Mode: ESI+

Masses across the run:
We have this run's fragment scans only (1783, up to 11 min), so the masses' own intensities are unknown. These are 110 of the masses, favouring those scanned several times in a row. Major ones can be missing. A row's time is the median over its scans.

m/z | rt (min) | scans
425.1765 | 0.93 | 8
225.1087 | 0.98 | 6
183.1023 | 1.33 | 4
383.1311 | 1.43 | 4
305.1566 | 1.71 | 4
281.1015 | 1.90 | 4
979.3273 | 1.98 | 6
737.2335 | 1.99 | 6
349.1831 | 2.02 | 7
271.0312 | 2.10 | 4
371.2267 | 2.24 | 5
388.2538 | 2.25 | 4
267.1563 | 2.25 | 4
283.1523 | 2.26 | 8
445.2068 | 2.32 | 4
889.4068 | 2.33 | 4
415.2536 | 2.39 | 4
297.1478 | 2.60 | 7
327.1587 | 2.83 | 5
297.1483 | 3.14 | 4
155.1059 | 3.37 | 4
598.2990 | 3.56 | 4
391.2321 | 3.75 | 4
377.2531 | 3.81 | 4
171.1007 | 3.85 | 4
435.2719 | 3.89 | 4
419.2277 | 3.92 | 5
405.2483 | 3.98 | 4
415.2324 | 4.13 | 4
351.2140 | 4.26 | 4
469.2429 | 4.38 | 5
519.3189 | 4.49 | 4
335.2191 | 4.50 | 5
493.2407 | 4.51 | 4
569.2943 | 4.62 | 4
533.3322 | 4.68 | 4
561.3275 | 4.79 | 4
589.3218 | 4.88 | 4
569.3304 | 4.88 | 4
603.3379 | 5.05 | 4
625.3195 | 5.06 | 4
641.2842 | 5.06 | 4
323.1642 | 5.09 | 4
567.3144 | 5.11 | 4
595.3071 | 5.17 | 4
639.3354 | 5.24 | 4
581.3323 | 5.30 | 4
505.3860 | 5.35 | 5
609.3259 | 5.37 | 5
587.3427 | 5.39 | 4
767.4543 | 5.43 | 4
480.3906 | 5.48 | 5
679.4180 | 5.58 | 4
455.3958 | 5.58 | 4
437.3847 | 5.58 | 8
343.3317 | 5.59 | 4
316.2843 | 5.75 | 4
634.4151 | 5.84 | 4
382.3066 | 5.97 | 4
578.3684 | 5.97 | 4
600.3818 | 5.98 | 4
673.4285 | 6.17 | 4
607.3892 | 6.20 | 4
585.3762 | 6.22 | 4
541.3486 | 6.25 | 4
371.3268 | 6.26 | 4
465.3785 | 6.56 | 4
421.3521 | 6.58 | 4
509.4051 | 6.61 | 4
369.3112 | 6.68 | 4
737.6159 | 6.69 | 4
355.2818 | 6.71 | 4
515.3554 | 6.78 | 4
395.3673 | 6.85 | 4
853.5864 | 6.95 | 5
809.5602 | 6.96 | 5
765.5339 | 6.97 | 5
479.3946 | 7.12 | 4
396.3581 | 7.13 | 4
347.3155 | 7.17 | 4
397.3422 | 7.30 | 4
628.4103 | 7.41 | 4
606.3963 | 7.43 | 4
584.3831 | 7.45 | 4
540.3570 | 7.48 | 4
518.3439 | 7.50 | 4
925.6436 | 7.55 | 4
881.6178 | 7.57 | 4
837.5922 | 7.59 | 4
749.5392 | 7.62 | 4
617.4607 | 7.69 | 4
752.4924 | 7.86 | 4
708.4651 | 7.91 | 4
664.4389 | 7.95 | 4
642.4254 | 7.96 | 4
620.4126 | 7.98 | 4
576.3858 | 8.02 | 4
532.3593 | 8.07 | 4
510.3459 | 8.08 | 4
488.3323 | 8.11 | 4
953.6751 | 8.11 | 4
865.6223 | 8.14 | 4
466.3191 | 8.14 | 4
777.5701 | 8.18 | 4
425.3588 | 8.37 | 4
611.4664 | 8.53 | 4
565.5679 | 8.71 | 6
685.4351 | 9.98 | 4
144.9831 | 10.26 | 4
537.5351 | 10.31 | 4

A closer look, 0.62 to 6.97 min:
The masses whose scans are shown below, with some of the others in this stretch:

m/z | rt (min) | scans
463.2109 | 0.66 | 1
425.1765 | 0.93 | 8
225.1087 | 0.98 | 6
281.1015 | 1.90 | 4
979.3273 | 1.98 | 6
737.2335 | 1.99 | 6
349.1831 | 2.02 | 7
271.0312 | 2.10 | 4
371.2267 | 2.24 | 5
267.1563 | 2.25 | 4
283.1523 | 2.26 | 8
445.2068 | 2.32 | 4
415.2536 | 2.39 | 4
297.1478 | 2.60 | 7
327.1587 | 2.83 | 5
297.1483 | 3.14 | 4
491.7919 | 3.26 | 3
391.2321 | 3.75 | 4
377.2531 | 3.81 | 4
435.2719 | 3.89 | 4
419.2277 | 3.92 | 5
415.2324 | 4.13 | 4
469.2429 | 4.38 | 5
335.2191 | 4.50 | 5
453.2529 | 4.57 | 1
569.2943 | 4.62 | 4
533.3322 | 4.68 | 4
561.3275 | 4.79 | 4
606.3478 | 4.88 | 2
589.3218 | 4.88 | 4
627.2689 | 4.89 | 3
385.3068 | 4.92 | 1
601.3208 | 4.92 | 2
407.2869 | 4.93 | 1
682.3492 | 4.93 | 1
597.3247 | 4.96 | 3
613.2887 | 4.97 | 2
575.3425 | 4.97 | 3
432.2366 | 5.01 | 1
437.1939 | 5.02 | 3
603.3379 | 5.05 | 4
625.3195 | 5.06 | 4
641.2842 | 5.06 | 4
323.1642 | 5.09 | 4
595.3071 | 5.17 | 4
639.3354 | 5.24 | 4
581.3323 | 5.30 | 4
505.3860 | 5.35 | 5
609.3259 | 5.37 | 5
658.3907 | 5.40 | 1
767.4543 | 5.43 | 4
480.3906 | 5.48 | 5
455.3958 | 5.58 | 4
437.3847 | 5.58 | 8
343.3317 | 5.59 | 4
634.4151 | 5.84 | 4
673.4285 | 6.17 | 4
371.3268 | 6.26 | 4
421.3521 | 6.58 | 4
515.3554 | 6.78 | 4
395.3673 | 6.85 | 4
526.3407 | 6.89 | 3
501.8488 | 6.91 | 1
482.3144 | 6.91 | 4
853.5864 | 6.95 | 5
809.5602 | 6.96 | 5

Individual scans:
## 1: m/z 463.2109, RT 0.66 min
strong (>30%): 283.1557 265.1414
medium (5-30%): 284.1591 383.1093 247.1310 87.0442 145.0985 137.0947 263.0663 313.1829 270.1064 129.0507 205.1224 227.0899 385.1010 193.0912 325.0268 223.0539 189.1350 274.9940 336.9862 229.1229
By mass alone: 87.0442 C4H7O2+.

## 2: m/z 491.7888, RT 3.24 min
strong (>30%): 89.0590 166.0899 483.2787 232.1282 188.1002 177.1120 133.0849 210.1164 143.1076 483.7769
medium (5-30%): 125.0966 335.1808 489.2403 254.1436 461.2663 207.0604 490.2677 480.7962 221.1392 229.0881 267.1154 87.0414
By mass alone: 125.0966 C8H13O+, 89.0590 C4H9O2+.

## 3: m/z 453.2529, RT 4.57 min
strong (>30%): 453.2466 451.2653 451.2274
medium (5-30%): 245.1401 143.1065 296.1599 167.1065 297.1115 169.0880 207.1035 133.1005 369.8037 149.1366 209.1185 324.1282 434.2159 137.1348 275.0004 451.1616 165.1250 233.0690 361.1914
By mass alone: 143.1065 C8H15O2+, 133.1005 C10H13+.

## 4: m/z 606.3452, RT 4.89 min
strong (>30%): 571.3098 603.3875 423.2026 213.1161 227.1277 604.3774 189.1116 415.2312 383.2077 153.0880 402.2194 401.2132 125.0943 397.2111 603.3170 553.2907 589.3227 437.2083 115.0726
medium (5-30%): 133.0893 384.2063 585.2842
Ion formula probably C29H52NO12+. This scan alone may not settle the call.

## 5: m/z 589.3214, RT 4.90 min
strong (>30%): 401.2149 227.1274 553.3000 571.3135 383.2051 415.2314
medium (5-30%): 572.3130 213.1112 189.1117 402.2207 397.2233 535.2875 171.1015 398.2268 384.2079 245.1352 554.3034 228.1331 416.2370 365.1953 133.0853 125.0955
Ion formula probably C29H49O12+.
Annotated peaks:
  125.0955: C8H13O+
  133.0853: C6H13O3+
  171.1015: C9H15O3+
  189.1117: C9H17O4+
  213.1112: C11H17O4+
  227.1274: C12H19O4+
  365.1953: C20H29O6+
  383.2051: C20H31O7+
  401.2149: C20H33O8+
  415.2314: C21H35O8+
  535.2875: C29H43O9+ (loss of 3 H2O)
  553.3000: C29H45O10+ (loss of 2 H2O)

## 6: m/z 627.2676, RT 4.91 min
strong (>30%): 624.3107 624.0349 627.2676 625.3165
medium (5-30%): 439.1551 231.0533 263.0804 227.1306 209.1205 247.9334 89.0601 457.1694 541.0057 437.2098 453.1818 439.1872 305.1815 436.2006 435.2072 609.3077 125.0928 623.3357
By mass alone: 89.0601 C4H9O2+.

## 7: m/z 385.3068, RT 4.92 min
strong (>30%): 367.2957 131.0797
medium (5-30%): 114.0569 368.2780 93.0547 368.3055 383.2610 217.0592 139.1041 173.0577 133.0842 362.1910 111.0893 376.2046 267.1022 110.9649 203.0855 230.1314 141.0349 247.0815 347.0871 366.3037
Ion formula probably C21H41N2O4+. Estimated probability 0.59.
Annotated peaks:
  93.0547: C3H9O3+
  367.2957: C21H39N2O3+ (loss of H2O)
  368.2780: C21H38NO4+ (loss of NH3)

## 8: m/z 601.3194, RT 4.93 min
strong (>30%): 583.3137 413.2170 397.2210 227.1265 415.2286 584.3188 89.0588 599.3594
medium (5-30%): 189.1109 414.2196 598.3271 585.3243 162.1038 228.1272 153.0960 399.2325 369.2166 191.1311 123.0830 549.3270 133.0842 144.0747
Ion formula probably C30H49O12+. This scan alone may not settle the call.

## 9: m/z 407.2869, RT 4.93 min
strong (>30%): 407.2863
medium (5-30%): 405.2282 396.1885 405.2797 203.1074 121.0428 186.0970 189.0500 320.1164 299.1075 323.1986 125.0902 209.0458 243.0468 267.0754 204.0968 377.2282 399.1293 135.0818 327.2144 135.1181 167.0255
Ion formula probably C21H40N2NaO4+. Another ion of the same compound would help confirm this.

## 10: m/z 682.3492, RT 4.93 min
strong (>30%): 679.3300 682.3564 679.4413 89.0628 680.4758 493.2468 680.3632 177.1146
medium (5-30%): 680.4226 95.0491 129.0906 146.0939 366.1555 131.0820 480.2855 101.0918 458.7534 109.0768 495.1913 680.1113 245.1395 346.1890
By mass alone: 129.0906 C7H13O2+, 95.0491 C6H7O+.

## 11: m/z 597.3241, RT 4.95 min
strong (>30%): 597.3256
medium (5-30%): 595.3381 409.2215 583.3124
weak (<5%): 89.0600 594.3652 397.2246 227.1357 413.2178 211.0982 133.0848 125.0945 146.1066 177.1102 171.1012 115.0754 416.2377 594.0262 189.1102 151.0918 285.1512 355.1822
Ion formula C29H50NaO11+; adduct and structure open. This scan alone may not settle the call.

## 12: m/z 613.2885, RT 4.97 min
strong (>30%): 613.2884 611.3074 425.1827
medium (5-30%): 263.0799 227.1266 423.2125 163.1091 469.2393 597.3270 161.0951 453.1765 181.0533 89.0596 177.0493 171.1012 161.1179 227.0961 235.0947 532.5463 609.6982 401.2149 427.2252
By mass alone: 171.1012 C9H15O3+, 89.0596 C4H9O2+.

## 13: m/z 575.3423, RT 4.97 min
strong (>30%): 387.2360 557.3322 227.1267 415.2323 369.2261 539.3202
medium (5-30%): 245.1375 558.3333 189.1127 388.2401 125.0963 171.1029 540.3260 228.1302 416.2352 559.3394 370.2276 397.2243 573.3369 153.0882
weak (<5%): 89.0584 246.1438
Ion formula probably C29H51O11+.
Annotated peaks:
  125.0963: C8H13O+
  189.1127: C9H17O4+
  227.1267: C12H19O4+
  245.1375: C12H21O5+
  369.2261: C20H33O6+
  387.2360: C20H35O7+
  415.2323: C21H35O8+
  539.3202: C29H47O9+ (loss of 2 H2O)
  557.3322: C29H49O10+ (loss of H2O)

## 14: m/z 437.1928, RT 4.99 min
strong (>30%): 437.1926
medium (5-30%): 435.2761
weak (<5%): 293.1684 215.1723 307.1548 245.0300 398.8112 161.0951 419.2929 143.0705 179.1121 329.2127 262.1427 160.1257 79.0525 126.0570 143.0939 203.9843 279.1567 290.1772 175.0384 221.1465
Ion formula probably C24H30NaO6+. This scan alone may not settle the call.

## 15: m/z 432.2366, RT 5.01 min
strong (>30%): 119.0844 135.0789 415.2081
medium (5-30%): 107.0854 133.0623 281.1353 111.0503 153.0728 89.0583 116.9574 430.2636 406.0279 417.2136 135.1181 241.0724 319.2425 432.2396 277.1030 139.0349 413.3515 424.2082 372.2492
Ion formula probably C23H31N5NaO2+. Estimated probability 0.57.
Annotated peaks:
  107.0854: C8H11+
  119.0844: C9H11+
  133.0623: C7H10NaO+
  135.0789: C7H9N3+•
  415.2081: C23H28N4NaO2+ (loss of NH3)
  432.2396: C23H31N5NaO2+ precursor

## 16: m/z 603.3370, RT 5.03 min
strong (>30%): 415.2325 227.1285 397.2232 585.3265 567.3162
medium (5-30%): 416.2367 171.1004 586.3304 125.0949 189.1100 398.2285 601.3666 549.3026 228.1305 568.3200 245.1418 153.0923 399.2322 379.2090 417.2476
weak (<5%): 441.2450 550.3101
Ion formula probably C30H51O12+.
Annotated peaks:
  125.0949: C8H13O+
  171.1004: C9H15O3+
  397.2232: C21H33O7+
  415.2325: C21H35O8+
  417.2476: C21H37O8+
  549.3026: C30H45O9+ (loss of 3 H2O)
  567.3162: C30H47O10+ (loss of 2 H2O)
  585.3265: C30H49O11+ (loss of H2O)

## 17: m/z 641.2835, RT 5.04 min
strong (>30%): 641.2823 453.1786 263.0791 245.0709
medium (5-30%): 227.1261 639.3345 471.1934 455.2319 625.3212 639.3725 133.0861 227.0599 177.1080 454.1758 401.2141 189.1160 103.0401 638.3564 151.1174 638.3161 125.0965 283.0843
By mass alone: 133.0861 C6H13O3+, 125.0965 C8H13O+.

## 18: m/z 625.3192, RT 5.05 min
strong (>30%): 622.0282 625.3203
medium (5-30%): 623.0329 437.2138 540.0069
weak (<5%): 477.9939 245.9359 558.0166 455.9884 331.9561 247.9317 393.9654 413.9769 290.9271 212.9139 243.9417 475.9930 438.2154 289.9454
Ion formula probably C30H50NaO12+. Another ion of the same compound would help confirm this. Much of the strong signal is not assigned to this ion.

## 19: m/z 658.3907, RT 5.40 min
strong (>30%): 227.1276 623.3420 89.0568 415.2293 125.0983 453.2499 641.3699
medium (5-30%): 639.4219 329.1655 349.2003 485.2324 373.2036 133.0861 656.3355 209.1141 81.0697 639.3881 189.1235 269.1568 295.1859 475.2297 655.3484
By mass alone: 133.0861 C6H13O3+, 81.0697 C6H9+.

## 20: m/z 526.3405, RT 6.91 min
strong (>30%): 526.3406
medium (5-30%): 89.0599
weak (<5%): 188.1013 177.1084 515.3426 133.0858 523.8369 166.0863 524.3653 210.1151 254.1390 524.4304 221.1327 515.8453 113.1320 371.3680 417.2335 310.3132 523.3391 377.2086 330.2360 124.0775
By mass alone: 133.0858 C6H13O3+, 113.1320 C8H17+, 89.0599 C4H9O2+.

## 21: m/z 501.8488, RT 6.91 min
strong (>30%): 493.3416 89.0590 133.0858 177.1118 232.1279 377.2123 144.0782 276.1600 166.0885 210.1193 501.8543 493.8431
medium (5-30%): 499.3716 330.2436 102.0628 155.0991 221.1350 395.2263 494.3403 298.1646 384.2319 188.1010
By mass alone: 133.0858 C6H13O3+, 89.0590 C4H9O2+.

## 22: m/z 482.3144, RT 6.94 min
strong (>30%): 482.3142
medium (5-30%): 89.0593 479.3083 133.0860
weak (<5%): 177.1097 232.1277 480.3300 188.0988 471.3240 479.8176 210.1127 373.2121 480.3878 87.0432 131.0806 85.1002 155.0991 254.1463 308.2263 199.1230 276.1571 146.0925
By mass alone: 133.0860 C6H13O3+, 131.0806 C5H11N2O2+, 89.0593 C4H9O2+, 87.0432 C4H7O2+.

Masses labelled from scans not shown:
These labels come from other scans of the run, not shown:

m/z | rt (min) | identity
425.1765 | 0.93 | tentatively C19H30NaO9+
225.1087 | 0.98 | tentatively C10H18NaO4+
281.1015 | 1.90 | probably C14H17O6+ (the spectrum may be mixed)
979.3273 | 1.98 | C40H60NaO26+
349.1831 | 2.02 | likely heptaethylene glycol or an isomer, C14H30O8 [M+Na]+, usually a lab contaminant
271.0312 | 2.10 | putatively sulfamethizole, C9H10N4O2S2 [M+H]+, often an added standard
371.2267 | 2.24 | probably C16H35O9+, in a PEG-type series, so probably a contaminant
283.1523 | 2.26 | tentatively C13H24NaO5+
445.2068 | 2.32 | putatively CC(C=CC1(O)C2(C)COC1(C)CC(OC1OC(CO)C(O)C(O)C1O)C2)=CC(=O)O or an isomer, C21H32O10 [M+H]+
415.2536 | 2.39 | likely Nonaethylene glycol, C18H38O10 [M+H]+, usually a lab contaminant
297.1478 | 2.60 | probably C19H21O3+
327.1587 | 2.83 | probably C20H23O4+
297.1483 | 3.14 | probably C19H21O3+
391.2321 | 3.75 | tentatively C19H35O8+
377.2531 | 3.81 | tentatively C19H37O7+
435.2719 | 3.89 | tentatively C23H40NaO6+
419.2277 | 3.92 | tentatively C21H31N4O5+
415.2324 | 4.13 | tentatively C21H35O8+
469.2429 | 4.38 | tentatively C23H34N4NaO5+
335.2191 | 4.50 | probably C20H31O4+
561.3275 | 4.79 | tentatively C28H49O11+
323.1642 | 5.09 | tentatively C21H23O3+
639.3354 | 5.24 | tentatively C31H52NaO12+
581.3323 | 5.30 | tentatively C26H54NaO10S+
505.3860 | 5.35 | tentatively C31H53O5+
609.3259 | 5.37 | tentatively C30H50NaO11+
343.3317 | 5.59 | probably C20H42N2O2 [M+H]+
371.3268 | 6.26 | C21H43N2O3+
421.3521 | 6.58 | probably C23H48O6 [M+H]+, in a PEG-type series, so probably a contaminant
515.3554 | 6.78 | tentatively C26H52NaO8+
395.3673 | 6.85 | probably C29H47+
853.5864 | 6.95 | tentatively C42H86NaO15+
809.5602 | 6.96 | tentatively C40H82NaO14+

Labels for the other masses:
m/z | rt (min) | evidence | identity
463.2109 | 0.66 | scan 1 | not assigned
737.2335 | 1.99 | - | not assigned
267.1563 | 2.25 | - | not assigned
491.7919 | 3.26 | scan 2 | not assigned
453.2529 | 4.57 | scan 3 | not assigned
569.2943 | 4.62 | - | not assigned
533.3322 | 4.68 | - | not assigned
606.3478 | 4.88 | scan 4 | tentatively C29H52NO12+
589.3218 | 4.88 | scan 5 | tentatively C29H49O12+
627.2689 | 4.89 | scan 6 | not assigned
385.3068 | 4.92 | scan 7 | tentatively C21H41N2O4+
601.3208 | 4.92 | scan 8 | tentatively C30H49O12+
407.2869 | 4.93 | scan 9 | tentatively C21H40N2NaO4+
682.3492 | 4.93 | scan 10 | not assigned
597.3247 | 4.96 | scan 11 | probably C29H50NaO11+
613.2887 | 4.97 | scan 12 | not assigned
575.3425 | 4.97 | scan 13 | tentatively C29H51O11+
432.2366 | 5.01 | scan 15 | tentatively C23H31N5NaO2+
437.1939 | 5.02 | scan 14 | tentatively C24H30NaO6+
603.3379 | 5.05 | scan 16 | tentatively C30H51O12+
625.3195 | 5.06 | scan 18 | tentatively C30H50NaO12+ (the spectrum may be mixed)
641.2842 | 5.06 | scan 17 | not assigned
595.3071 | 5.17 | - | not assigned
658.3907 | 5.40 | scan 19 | not assigned
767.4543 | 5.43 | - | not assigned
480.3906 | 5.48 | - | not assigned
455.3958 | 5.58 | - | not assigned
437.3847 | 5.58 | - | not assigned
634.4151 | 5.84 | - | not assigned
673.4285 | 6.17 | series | likely a PEG-type polymer or detergent, in a series 44.026 Da apart in neutral mass
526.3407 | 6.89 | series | likely a PEG-type polymer or detergent, in a series 44.026 Da apart in neutral mass
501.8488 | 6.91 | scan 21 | not assigned
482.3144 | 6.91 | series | likely a PEG-type polymer or detergent, in a series 44.026 Da apart in neutral mass